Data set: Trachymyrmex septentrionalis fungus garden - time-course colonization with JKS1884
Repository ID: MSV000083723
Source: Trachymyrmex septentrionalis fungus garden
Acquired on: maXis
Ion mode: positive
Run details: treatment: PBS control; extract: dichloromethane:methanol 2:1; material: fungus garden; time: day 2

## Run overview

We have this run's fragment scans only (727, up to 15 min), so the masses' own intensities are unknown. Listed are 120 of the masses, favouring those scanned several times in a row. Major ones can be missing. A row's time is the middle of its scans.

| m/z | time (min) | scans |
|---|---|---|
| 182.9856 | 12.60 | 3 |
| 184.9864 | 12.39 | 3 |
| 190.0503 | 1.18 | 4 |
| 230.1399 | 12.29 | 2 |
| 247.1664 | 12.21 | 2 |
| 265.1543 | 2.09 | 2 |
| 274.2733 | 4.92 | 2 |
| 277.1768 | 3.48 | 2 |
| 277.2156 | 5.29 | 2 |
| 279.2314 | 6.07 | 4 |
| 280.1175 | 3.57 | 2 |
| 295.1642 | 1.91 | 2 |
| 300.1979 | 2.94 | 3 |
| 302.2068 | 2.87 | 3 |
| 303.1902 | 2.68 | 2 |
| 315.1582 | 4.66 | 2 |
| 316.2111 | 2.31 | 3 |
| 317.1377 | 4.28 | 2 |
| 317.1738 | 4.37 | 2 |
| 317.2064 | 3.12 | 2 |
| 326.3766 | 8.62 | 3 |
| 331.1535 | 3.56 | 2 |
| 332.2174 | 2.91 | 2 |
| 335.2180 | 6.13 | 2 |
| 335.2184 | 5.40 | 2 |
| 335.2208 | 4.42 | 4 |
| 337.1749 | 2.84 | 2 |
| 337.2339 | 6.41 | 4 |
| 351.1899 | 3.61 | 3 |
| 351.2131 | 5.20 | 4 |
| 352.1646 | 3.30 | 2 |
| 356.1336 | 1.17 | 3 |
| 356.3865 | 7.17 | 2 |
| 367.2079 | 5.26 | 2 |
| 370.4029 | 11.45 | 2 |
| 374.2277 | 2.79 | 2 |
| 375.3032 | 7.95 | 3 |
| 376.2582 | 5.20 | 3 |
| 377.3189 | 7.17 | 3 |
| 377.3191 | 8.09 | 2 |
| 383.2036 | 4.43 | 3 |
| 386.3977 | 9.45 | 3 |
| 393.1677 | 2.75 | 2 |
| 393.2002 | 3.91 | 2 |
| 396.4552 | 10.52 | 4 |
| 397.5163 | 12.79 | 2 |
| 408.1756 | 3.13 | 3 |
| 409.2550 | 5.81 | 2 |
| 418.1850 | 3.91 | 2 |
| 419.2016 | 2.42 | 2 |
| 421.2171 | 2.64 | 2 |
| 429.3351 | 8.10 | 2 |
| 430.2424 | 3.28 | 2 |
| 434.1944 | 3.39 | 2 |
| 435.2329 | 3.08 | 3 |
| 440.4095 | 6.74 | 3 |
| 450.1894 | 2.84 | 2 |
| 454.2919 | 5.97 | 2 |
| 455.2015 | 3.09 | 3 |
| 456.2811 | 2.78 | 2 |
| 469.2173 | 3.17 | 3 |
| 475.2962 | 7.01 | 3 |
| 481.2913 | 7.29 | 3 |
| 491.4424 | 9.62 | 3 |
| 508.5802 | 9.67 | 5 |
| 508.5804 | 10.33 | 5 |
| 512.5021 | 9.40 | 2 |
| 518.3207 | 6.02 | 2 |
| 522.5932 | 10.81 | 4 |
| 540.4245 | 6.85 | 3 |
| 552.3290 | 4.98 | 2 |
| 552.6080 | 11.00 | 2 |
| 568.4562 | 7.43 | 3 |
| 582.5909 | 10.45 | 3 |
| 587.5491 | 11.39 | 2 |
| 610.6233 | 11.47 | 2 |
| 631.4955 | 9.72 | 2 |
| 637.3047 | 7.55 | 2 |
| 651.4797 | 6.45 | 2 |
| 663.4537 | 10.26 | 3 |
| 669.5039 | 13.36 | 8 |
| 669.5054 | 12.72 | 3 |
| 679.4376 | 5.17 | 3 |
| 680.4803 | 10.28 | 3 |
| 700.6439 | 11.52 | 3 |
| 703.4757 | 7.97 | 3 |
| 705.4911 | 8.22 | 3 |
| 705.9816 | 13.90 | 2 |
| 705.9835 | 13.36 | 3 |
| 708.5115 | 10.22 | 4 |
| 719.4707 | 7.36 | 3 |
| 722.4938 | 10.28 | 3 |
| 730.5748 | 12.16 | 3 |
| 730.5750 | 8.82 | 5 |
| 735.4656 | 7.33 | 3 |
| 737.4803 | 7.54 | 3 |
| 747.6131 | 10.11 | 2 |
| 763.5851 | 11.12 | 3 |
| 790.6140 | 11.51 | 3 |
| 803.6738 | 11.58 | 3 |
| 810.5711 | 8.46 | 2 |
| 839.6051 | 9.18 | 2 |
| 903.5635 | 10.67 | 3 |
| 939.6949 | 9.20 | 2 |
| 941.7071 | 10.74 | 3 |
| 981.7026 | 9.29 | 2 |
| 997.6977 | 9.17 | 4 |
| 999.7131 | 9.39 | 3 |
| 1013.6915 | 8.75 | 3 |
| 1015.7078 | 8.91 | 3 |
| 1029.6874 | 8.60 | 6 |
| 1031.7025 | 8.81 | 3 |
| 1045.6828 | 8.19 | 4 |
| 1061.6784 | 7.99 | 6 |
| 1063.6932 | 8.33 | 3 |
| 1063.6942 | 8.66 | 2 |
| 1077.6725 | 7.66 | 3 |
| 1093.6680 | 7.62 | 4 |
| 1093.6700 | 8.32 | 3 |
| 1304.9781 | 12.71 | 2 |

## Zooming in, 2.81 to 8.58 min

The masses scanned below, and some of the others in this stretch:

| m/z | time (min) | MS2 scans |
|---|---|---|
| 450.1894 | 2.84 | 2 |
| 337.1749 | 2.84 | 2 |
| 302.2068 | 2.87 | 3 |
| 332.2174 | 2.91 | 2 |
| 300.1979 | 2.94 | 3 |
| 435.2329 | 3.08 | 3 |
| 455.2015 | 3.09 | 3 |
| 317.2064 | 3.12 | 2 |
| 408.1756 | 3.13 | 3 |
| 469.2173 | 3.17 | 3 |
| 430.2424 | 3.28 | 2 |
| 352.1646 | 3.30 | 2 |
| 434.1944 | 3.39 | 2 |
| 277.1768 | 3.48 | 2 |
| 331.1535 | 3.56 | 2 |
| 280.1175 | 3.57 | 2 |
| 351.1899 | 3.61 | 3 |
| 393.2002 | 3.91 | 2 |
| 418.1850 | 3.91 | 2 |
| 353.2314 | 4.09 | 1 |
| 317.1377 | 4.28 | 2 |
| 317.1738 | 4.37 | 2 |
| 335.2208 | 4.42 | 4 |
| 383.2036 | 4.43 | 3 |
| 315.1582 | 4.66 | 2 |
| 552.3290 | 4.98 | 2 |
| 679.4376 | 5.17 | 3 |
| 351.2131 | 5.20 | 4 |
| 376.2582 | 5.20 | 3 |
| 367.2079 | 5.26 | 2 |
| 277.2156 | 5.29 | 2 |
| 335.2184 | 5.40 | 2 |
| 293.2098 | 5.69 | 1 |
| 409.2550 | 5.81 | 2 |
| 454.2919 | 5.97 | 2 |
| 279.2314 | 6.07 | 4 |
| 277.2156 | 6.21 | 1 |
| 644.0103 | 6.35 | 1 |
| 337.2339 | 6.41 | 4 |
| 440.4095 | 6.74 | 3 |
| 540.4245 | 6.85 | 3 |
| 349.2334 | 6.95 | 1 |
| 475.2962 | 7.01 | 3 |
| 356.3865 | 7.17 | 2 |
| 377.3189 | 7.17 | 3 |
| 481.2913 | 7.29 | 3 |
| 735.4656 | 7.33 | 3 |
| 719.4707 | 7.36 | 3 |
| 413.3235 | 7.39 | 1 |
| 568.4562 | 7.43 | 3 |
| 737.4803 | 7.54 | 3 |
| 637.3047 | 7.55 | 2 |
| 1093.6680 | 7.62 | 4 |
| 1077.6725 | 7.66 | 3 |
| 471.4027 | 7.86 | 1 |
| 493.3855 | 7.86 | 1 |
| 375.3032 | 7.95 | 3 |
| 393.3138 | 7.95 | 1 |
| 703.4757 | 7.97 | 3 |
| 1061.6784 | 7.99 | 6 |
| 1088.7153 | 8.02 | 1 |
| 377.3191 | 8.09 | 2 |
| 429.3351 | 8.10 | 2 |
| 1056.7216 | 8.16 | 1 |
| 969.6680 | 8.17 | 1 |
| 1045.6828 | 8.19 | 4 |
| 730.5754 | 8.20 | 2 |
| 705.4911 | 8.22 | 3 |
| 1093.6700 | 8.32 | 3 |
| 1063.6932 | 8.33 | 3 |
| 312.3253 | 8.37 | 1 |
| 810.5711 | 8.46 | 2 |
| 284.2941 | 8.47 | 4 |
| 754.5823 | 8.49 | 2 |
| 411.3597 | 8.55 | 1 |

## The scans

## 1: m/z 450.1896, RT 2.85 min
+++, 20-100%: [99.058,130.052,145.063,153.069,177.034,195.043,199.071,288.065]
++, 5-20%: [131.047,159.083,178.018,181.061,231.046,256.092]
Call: C18H32N3O8S+; most likely C18H31N3O8S as [M+H]+. No structure assigned. (p = 0.98).
Peak formulas, by exact mass:
- 130.052 C8H6N2+•
- 178.018 C5H8NO4S+
- 181.061 C8H9N2O3+
- 199.071 C8H11N2O4+
- 288.065 C10H14N3O5S+

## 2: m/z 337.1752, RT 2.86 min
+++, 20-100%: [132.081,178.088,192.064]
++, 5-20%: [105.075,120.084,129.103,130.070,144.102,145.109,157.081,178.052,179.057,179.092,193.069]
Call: C17H25N2O5+; most likely C17H24N2O5 as [M+H]+. No structure assigned. (p = 0.92).
Peak formulas, by exact mass:
- 129.103 C6H13N2O+
- 132.081 C9H10N+
- 144.102 C7H14NO2+
- 178.088 C10H12NO2+
Chance of each structure for C17H24N2O5 [M+H]+:
- CC(C)CC(NC(=O)C(Cc1ccccc1)NCC(=O)O)C(=O)O 34%
- something else 66%

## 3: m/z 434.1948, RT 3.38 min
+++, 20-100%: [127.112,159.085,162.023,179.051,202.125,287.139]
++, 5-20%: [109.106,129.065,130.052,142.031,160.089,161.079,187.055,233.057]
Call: C18H32N3O7S+; most likely C18H31N3O7S as [M+H]+. No structure assigned. (p = 0.95). Class: Carboxylic acids and derivatives.
Peak formulas, by exact mass:
- 127.112 C8H15O+
- 159.085 C8H15OS+
- 162.023 C5H8NO3S+
- 179.051 C13H7O+
- 233.057 C11H9N2O4+
Chance of each structure for C18H31N3O7S [M+H]+:
- CCCCCC(=O)CCSCC(NC(=O)CCC(N)C(=O)O)C(=O)NCC(=O)O (in silico) 20%
- something else 80%

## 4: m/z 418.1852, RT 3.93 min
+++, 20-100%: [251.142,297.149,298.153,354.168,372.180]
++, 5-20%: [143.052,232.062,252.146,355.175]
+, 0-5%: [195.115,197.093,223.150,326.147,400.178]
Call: C22H28NO7+; most likely C22H27NO7 as [M+H]+. No structure assigned. (p = 0.91).
Peak formulas, by exact mass:
- 232.062 C12H10NO4+
- 297.149 C19H21O3+
- 354.168 C18H26O7+•
- 372.180 C21H26NO5+ (loss of CH2O2)

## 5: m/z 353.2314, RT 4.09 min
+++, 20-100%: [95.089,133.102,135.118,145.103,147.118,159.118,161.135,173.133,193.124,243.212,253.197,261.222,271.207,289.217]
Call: Ion formula C20H33O5+; adduct and structure open. (p = 1.00).
Peak formulas, by exact mass:
- 133.102 C10H13+
- 135.118 C10H15+
- 145.103 C11H13+
- 147.118 C11H15+
- 159.118 C12H15+
- 173.133 C13H17+
- 193.124 C12H17O2+
- 243.212 C18H27+
- 253.197 C19H25+
- 261.222 C18H29O+ (loss of C2H4O4)
- 271.207 C19H27O+
- 289.217 C19H29O2+ (loss of CH2O2 + H2O)

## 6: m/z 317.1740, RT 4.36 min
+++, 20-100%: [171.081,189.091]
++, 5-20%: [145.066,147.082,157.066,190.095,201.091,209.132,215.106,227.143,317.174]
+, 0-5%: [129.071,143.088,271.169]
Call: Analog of 1,4a-dimethyl-9-oxo-7-propan-2-yl-3,4,10,10a-tetrahydro-2H-phenanthrene-1-carboxylic acid (CC(C)c1ccc2c(c1)C(=O)CC1C(C)(C(=O)O)CCCC21C); mass difference +1.9793, +O -CH2. That gives C19H24O4 ([M+H]+). Treat the relationship as a lead only.
Peak formulas, by exact mass:
- 145.066 C10H9O+
- 157.066 C11H9O+
- 171.081 C12H11O+
- 189.091 C12H13O2+
- 201.091 C13H13O2+
- 209.132 C16H17+
- 215.106 C14H15O2+
- 227.143 C16H19O+ (loss of C3H6O3)
- 317.174 C19H25O4+ (precursor)

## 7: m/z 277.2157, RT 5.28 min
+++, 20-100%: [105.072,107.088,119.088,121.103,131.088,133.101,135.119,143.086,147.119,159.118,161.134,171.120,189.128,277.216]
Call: Ion formula C18H29O2+; adduct and structure open. Much of the strong signal is not assigned to this ion.

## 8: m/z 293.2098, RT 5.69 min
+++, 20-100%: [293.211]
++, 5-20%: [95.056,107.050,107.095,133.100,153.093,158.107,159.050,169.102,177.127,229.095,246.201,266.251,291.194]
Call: Ion formula C18H29O3+; adduct and structure open. A better scan would help confirm this.

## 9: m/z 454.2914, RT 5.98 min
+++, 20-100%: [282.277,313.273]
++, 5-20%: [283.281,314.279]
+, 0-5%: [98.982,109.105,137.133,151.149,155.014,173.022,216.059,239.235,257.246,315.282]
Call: Lipid: LPE 16:0 (C21H44NO7P, [M+H]+).
Peak formulas, by exact mass:
- 313.273 C19H37O3+

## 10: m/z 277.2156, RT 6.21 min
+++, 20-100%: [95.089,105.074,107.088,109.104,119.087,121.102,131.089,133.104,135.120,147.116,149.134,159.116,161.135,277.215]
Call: Fragments with one fitting formula: 121.102 C9H13+, 119.087 C9H11+.

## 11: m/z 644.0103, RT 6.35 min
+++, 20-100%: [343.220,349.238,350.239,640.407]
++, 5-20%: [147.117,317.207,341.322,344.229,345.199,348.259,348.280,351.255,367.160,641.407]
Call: Fragments with one fitting formula: 147.117 C11H15+.

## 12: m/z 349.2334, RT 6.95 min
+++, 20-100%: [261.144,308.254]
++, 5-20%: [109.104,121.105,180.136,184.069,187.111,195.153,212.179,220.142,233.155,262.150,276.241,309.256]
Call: Ion formula probably C19H34NaO4+. A better scan would help confirm this.

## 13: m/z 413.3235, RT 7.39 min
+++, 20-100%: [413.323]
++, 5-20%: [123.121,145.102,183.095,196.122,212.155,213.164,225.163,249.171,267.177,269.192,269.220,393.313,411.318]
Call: Fragments with one fitting formula: 145.102 C11H13+.

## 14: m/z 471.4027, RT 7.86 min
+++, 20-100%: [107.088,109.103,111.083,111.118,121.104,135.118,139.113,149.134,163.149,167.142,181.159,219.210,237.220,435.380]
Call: Tentatively 14-(14-hydroxytetradecanoyloxy)tetradecanoic acid, O=C(O)CCCCCCCCCCCCCOC(=O)CCCCCCCCCCCCCO or a related isomer (C28H54O5, [M+H]+). (p = 0.50).
Peak formulas, by exact mass:
- 111.118 C8H15+
- 135.118 C10H15+
- 139.113 C9H15O+
- 149.134 C11H17+
- 163.149 C12H19+
- 181.159 C12H21O+

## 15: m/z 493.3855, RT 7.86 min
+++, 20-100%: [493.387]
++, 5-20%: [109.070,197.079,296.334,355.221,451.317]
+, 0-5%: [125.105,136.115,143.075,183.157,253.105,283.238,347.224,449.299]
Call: Appears at about the same time as scan 14, and the two masses fit one molecule, C28H54O5, as [M+H]+ there and [M+Na]+ here. So this ion is probably C28H54NaO5+.

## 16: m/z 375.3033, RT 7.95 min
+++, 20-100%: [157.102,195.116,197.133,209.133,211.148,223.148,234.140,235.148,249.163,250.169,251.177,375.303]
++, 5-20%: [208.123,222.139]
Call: Fragments with one fitting formula: 157.102 C12H13+.

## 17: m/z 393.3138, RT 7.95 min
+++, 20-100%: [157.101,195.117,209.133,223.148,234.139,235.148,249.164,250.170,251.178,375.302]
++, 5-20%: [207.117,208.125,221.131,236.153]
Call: Ion formula probably C28H41O+. (p = 0.86).
Peak formulas, by exact mass:
- 157.101 C12H13+
- 195.117 C15H15+
- 207.117 C16H15+
- 208.125 C16H16+•
- 209.133 C16H17+
- 223.148 C17H19+
- 235.148 C18H19+
- 249.164 C19H21+

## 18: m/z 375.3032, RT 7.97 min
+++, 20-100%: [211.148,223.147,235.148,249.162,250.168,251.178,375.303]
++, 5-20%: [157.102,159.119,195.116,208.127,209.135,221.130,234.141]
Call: Fragments with one fitting formula: 157.102 C12H13+.

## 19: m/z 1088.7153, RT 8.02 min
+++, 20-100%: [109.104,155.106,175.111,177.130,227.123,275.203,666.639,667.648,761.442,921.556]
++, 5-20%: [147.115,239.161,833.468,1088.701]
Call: No annotation.

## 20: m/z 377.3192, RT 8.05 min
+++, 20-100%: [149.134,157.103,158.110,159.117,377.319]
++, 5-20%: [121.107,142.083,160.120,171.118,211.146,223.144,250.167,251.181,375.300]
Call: Ion formula probably C28H41+. A better scan would help confirm this. (p = 0.90).
Peak formulas, by exact mass:
- 149.134 C11H17+
- 157.103 C12H13+
- 158.110 C12H14+•
- 159.117 C12H15+
- 171.118 C13H15+
- 251.181 C19H23+
- 377.319 C28H41+ (precursor)

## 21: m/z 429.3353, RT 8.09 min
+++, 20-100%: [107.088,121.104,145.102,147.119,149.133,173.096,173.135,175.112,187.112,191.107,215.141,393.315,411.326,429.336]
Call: C28H45O3+; most likely C28H44O3 as [M+H]+. No structure assigned. (p = 0.77). Class: Steroids and steroid derivatives.
Peak formulas, by exact mass:
- 145.102 C11H13+
- 147.119 C11H15+
- 149.133 C11H17+
- 173.096 C12H13O+
- 175.112 C12H15O+
- 187.112 C13H15O+
- 191.107 C12H15O2+
- 393.315 C28H41O+ (loss of 2 H2O)
- 411.326 C28H43O2+ (loss of H2O)
- 429.336 C28H45O3+ (precursor)
Chance of each structure for C28H44O3 [M+H]+:
- Ergosterol peroxide, CC(C)C(C)C=CC(C)C1CCC2C1(C)CCC1C23C=CC2(CC(O)CCC12C)OO3 30%
- CC(C)CC=CC(C)C1CCC2C1(C)CCC1C23C=CC2(CC(C)(O)CCC12C)OO3 9%
- CC(C)C(C)C=CC(C)C1CCC2(C)C1CCC1C3(C)CCC(O)CC34C=CC12OO4 4%
- something else 57%

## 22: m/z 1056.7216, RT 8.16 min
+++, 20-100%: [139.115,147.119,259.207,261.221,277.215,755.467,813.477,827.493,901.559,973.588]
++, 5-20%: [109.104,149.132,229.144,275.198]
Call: Fragments with one fitting formula: 147.119 C11H15+.

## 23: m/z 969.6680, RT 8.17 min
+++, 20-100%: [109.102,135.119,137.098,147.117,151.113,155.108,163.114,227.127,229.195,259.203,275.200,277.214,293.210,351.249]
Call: Fragments with one fitting formula: 163.114 C11H15O+, 155.108 C9H15O2+, 151.113 C10H15O+, 147.117 C11H15+, 137.098 C9H13O+, 109.102 C8H13+.

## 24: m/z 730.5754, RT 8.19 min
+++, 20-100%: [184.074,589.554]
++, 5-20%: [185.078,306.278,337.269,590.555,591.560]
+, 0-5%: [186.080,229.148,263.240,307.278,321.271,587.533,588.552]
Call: Ion formula C41H81NO7P+; adduct and structure open. (p = 0.99). Class: Glycerophospholipids.
Peak formulas, by exact mass:
- 184.074 C5H15NO4P+

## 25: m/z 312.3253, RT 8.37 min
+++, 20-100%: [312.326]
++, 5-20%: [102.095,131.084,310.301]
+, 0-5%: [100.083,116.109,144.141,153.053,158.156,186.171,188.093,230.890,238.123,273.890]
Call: Ion formula probably C20H42NO+.

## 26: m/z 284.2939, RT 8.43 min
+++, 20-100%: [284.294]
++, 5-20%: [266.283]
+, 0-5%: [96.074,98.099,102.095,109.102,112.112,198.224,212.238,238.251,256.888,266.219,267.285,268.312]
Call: C18H38NO+; most likely C18H37NO as [M+H]+. No structure assigned.

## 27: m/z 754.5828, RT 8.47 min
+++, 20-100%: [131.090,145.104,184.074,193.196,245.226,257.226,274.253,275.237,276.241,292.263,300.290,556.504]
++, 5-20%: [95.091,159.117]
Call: Fragments with one fitting formula: 159.117 C12H15+.

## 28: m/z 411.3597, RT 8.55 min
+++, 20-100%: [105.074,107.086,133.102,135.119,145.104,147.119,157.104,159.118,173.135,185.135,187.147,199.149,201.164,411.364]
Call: Ion formula C29H47O+; adduct and structure open. A better scan would help confirm this.

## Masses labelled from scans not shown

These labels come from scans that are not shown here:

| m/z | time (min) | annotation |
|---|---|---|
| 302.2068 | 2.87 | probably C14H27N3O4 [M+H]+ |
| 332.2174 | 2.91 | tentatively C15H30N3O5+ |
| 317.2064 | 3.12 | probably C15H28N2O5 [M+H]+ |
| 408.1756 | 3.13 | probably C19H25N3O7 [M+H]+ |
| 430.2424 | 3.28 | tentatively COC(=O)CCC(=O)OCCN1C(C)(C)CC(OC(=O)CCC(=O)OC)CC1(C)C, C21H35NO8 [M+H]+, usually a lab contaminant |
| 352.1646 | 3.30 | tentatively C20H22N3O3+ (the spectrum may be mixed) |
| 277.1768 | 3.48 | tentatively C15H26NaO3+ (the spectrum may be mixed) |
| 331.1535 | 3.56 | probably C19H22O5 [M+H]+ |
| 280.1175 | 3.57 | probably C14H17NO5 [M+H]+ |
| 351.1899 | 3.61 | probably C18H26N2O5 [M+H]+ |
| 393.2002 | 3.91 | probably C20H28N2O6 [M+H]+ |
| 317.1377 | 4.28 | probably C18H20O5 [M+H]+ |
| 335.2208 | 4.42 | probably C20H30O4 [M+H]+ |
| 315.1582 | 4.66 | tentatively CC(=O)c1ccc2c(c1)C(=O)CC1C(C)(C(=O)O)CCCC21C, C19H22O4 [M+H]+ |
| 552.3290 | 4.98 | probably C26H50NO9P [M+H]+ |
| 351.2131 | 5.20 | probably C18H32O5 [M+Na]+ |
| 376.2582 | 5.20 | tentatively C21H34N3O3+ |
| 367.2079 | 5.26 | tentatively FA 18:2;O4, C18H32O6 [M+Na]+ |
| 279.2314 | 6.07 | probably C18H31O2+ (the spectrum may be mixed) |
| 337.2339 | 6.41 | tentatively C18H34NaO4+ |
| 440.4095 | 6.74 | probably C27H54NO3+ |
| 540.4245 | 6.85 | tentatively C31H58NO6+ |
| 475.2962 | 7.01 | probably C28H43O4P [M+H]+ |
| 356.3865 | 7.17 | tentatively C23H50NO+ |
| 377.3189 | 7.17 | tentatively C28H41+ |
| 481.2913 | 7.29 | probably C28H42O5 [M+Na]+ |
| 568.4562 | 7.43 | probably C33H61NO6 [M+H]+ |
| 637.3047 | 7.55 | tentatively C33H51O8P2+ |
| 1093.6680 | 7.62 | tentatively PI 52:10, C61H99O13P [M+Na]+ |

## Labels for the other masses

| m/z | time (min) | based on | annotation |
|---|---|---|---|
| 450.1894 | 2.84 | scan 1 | probably C18H31N3O8S [M+H]+ |
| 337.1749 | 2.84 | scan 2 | probably C17H24N2O5 [M+H]+ |
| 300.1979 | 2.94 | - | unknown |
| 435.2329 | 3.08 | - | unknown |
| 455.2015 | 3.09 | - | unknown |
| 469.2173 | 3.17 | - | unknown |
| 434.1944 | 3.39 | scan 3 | probably C18H31N3O7S [M+H]+ |
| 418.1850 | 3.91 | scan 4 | probably C22H27NO7 [M+H]+ |
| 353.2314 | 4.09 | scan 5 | C20H33O5+ |
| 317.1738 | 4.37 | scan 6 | probably C19H24O4 [M+H]+ |
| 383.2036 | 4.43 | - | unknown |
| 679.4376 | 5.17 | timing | probably [2M+Na]+ of the molecule that gives 351.2131 (C18H32O5) |
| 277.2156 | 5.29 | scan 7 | probably C18H29O2+ (the spectrum may be mixed) |
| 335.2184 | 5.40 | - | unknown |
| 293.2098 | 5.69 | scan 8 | probably C18H29O3+ |
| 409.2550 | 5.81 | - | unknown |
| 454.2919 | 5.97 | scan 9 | LPE 16:0, C21H44NO7P [M+H]+ |
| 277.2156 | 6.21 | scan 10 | unknown |
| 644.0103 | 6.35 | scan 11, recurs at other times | unknown (perhaps background, or a peak's tail) |
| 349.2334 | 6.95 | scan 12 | tentatively C19H34NaO4+ |
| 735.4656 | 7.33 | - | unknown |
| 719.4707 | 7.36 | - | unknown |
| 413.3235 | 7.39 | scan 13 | unknown |
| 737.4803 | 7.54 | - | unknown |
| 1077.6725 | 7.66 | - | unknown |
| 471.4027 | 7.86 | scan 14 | tentatively 14-(14-hydroxytetradecanoyloxy)tetradecanoic acid or an isomer, C28H54O5 [M+H]+ |
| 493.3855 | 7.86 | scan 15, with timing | probably [M+Na]+ of the molecule that gives 471.4027 (C28H54O5) |
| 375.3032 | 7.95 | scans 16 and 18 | unknown |
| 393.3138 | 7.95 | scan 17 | tentatively C28H41O+ |
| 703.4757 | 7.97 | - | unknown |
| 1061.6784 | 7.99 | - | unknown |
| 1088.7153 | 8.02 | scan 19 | unknown |
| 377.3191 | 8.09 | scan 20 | tentatively C28H41+ |
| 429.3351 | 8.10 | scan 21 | probably C28H44O3 [M+H]+ |
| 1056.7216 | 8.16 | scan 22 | unknown |
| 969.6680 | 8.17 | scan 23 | unknown |
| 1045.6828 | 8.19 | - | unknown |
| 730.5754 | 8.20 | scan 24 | C41H81NO7P+ |
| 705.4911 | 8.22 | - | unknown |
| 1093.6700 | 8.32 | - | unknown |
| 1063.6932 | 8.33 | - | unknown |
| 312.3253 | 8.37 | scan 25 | tentatively C20H42NO+ |
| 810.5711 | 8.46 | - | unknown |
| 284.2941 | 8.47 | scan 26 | probably C18H37NO [M+H]+ |
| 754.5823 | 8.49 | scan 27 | unknown |
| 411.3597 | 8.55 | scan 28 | probably C29H47O+ |

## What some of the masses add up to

- At 5.20 min, 2 masses probably come from one molecule, C18H32O5: 351.2131 [M+Na]+ and 679.4376 [2M+Na]+.
- At 7.86 min, 2 masses probably come from one molecule, tentatively 14-(14-hydroxytetradecanoyloxy)tetradecanoic acid or an isomer (C28H54O5): 471.4027 [M+H]+ and 493.3855 [M+Na]+.